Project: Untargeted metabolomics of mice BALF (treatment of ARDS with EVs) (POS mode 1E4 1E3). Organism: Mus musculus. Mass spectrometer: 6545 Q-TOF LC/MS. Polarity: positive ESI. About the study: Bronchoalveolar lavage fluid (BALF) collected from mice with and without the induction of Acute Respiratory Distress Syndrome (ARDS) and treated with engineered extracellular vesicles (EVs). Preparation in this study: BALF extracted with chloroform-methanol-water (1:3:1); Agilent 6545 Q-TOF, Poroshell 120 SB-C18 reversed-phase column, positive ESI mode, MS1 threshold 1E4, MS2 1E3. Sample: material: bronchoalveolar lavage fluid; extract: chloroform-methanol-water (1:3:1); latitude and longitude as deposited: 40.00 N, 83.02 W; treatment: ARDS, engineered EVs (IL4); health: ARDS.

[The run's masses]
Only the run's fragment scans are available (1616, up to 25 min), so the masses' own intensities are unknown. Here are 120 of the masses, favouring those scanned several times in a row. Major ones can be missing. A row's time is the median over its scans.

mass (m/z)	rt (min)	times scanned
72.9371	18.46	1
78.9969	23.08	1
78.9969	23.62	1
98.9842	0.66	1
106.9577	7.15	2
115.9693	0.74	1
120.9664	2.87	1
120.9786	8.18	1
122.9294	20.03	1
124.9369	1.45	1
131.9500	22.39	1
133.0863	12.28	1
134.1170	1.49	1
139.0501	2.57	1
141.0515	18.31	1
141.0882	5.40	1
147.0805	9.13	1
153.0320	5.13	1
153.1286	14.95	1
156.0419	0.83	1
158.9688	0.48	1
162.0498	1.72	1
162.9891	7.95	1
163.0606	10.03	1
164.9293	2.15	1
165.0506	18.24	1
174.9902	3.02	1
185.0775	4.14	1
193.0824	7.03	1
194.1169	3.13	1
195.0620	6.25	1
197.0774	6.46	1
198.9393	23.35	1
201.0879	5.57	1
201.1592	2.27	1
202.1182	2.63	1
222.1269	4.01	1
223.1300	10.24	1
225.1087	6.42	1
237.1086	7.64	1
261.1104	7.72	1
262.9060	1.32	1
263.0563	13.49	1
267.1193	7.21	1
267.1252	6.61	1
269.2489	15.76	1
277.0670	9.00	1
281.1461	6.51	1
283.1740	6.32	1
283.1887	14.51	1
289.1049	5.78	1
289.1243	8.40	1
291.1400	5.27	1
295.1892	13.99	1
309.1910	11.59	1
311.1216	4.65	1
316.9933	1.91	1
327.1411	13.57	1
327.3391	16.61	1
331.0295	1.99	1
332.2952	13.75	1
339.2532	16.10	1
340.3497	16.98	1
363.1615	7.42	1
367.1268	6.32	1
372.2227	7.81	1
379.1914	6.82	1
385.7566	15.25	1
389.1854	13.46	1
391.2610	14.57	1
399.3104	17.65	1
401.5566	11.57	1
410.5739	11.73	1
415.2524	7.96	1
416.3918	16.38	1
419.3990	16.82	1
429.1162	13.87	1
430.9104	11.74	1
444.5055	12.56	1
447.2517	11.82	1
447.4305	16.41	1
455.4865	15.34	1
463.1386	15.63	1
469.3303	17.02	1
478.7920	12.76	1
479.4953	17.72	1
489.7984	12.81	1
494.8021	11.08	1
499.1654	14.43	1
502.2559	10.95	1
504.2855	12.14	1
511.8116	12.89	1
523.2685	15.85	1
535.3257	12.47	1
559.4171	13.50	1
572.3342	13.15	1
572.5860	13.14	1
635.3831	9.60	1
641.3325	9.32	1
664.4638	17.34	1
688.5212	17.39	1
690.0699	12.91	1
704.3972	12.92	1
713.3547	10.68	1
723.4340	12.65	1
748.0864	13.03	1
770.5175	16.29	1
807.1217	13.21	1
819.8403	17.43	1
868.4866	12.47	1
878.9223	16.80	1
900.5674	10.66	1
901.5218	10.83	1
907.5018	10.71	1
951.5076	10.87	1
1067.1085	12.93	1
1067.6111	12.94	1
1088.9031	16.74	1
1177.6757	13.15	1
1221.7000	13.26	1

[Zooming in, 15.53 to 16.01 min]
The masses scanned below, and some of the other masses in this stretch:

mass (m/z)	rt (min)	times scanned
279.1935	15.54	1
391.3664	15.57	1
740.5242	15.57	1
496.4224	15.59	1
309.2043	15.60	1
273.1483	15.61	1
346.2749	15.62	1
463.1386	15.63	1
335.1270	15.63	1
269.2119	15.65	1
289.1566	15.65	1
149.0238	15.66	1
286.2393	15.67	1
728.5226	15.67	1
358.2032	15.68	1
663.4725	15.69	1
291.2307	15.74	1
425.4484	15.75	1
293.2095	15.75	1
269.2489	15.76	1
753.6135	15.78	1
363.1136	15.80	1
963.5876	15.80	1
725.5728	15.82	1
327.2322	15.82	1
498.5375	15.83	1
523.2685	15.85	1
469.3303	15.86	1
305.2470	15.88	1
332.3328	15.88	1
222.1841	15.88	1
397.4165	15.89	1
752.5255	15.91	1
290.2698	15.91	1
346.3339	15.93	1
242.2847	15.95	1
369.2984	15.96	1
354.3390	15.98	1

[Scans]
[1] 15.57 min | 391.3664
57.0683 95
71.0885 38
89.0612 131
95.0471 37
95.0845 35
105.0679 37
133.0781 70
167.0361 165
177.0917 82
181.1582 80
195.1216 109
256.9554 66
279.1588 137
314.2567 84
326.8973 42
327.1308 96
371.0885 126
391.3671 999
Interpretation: Ion formula probably C23H48N2NaO+. This ion alone may not settle the call.

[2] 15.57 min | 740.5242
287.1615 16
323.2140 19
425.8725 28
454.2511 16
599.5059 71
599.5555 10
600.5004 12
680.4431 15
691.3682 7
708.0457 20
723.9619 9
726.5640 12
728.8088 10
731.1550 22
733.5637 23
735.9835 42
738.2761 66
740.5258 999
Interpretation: Fragments are those of a phosphatidylethanolamine. Mass fits PE 36:4, C41H74NO8P, as [M+H]+.
Peak formulas, by exact mass: 599.5059 C39H67O4+; 680.4431 C38H65O8P+•; 740.5258 precursor

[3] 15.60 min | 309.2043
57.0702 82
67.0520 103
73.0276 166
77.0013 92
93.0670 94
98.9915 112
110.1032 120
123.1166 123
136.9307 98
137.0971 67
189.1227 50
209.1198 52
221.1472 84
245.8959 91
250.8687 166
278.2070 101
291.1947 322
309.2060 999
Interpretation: Ion formula probably C18H29O4+.

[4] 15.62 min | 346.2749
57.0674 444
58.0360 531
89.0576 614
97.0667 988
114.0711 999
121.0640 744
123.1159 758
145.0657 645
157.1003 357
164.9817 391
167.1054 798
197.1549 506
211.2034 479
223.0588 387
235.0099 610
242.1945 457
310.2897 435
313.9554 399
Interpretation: Not annotated.

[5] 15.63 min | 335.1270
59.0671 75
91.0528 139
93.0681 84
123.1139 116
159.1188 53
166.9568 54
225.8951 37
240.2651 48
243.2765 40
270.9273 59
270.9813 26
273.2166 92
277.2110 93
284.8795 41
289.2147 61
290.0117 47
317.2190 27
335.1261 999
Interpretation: Ion formula probably C21H19O4+.

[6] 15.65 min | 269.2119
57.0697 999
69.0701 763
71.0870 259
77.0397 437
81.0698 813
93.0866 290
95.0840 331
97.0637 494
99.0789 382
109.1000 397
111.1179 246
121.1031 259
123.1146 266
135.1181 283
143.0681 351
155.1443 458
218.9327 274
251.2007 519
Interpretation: Ion formula probably C16H29O3+. A better scan would help confirm this.

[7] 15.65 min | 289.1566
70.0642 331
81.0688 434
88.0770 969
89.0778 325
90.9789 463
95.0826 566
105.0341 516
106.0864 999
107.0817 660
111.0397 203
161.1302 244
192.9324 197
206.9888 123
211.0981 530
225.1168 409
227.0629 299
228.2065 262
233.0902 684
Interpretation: Unassigned.

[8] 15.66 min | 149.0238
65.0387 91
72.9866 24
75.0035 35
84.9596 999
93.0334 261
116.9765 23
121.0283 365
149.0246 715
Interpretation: Losses from the precursor: CO to 121.0283.

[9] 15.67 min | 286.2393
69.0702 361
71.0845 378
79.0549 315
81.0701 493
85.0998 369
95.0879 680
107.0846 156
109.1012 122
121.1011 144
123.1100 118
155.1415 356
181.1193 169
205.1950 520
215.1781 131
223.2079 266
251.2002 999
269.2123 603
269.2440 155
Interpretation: Losses from the precursor: NH3 to 269.2123.

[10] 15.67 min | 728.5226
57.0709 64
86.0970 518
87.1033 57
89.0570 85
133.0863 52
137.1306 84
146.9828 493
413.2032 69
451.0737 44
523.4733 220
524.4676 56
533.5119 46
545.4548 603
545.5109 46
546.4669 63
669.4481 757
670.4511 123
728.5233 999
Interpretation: C38H76NNaO8P+; most likely C38H76NO8P as [M+Na]+. No structure assigned. Confidence 0.71.
Peak formulas, by exact mass: 57.0709 C4H9+; 86.0970 C5H12N+; 146.9828 C4H4O4P+; 413.2032 C19H35NaO6P+; 524.4676 C32H62NO4+; 545.5109 C33H69O5+; 669.4481 C35H67NaO8P+ (loss of C3H9N); 728.5233 precursor

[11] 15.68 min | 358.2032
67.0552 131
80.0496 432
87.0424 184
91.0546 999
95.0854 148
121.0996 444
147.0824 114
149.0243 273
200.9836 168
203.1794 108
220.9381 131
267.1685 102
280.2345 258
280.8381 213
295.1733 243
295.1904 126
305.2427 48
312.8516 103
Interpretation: No annotation.

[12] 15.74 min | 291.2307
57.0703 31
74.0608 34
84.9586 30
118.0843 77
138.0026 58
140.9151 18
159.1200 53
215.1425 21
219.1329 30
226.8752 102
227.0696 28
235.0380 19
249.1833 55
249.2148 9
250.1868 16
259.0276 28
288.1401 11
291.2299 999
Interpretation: Ion formula probably C17H32NaO2+. This ion alone may not settle the call.

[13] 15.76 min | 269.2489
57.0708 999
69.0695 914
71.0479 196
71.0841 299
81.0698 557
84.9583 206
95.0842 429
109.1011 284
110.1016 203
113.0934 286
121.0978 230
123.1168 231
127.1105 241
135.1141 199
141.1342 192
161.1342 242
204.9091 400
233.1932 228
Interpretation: Tentatively the lipid FA 17:1 (C17H32O2, [M+H]+). A better scan would help confirm this. Confidence 0.51.
Peak formulas, by exact mass: 57.0708 C4H9+; 69.0695 C5H9+; 71.0479 C4H7O+; 81.0698 C6H9+; 95.0842 C7H11+; 109.1011 C8H13+; 123.1168 C9H15+; 127.1105 C8H15O+

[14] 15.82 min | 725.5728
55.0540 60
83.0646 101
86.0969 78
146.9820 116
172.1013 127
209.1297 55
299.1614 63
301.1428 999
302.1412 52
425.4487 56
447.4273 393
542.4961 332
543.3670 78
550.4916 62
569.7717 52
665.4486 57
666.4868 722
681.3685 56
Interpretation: Unknown.

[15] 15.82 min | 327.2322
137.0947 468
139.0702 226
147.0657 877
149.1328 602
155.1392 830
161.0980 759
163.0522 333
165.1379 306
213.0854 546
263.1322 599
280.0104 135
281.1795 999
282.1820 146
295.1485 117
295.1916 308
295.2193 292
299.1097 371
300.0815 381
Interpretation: No confident match or formula.

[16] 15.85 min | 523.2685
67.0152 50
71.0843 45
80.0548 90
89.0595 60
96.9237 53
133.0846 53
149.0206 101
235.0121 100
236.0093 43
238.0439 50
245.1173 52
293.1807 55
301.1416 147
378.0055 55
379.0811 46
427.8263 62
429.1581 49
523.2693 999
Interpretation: Not annotated.

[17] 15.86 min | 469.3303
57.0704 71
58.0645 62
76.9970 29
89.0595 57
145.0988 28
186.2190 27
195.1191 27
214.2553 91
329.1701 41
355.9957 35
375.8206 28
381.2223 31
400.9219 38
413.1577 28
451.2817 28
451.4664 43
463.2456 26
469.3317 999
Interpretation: Unassigned.

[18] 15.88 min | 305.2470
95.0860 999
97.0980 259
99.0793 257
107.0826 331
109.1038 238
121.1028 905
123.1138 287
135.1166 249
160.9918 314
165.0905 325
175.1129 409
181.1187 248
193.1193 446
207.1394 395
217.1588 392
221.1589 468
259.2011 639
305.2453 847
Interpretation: The ion is C20H33O2+. Much of the strong signal is not assigned to this ion.

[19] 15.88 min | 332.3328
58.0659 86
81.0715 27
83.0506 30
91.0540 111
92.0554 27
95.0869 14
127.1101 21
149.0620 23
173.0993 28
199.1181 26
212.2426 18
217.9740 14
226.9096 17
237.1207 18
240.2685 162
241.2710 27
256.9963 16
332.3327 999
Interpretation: [M]+ of C23H42N; a weak lead is Benzyl-dimethyl-tetradecylammonium, CCCCCCCCCCCCCC[N+](C)(C)Cc1ccccc1 or something close to it. A better scan would help confirm this. Confidence 0.56.
Peak formulas, by exact mass: 58.0659 C3H8N+; 91.0540 C7H7+; 240.2685 C16H34N+ (loss of C7H8); 332.3327 precursor
Ranked candidates for C23H42N [M]+: Benzyl-dimethyl-tetradecylammonium, CCCCCCCCCCCCCC[N+](C)(C)Cc1ccccc1 (36%); not listed (64%)

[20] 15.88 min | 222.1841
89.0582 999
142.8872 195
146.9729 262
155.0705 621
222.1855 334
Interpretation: Ion formula probably C14H24NO+. Much of the strong signal is not assigned to this ion.

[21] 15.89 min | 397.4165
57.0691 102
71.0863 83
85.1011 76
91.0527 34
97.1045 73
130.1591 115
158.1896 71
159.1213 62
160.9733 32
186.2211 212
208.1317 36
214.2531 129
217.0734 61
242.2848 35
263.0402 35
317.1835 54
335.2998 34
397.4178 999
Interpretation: Tentative formulas, best first: C25H53N2O+ 0.12.

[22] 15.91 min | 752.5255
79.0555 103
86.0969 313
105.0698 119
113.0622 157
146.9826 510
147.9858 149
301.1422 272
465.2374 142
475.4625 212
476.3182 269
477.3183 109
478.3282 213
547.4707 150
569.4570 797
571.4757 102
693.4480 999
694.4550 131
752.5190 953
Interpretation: Unknown.

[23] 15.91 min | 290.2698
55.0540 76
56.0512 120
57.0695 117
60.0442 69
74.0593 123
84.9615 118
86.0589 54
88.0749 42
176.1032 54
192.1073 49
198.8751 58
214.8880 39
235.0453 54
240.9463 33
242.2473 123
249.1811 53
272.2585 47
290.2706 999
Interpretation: Losses from the precursor: H2O to 272.2585.

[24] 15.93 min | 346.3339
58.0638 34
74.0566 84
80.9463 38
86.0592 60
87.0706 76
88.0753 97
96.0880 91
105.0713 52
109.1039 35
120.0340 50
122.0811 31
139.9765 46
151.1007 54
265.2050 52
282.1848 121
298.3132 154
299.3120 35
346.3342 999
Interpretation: No annotation.

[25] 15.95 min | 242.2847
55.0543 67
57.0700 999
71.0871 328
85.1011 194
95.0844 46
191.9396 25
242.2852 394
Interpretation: The ion is C16H36N+. Confidence 1.00. Likely class: Organonitrogen compounds.
Peak formulas, by exact mass: 55.0543 C4H7+; 57.0700 C4H9+; 85.1011 C6H13+; 242.2852 precursor

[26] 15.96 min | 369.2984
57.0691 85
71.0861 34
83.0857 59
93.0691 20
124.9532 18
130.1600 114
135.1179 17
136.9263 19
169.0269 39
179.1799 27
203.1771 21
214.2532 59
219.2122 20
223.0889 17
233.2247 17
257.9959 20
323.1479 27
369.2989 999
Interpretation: Ion formula probably C22H41O4+.

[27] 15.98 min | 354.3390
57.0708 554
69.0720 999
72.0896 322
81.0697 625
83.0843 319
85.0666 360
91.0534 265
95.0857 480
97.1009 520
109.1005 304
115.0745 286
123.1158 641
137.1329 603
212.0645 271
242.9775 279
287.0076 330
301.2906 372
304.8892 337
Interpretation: Not annotated.

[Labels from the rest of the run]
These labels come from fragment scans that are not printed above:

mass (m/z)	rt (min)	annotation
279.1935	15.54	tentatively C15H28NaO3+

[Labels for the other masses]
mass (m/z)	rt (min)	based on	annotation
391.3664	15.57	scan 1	tentatively C23H48N2NaO+
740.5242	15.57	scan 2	PE 36:4, C41H74NO8P [M+H]+
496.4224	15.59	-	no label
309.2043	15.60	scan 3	tentatively C18H29O4+
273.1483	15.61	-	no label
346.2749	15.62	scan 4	no label
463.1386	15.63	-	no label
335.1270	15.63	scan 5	tentatively C21H19O4+
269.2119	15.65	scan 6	tentatively C16H29O3+
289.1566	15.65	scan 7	no label
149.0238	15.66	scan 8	no label
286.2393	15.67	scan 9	no label
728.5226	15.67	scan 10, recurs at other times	probably C38H76NO8P [M+Na]+ (perhaps background, or a peak's tail)
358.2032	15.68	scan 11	no label
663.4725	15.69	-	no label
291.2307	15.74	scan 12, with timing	probably [M+Na]+ of the molecule that gives 269.2489 (tentatively FA 17:1)
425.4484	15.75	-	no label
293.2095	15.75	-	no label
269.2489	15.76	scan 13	tentatively FA 17:1, C17H32O2 [M+H]+
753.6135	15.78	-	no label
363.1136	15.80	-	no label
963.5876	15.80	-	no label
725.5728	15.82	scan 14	no label
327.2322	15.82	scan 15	no label
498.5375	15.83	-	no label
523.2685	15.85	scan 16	no label
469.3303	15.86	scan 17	no label
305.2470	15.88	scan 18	probably C20H33O2+ (the spectrum may be mixed)
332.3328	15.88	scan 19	tentatively Benzyl-dimethyl-tetradecylammonium or an isomer, C23H42N [M]+, usually a lab contaminant
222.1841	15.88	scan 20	tentatively C14H24NO+ (the spectrum may be mixed)
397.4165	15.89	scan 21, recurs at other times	no label (perhaps background, or a peak's tail)
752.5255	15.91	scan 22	no label
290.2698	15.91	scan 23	no label
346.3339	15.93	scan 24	no label
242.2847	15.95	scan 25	C16H36N+
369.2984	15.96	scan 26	tentatively C22H41O4+
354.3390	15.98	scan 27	no label

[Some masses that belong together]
- At 15.76 min, 2 masses probably come from one molecule, tentatively FA 17:1 (C17H32O2): 269.2489 [M+H]+ and 291.2307 [M+Na]+.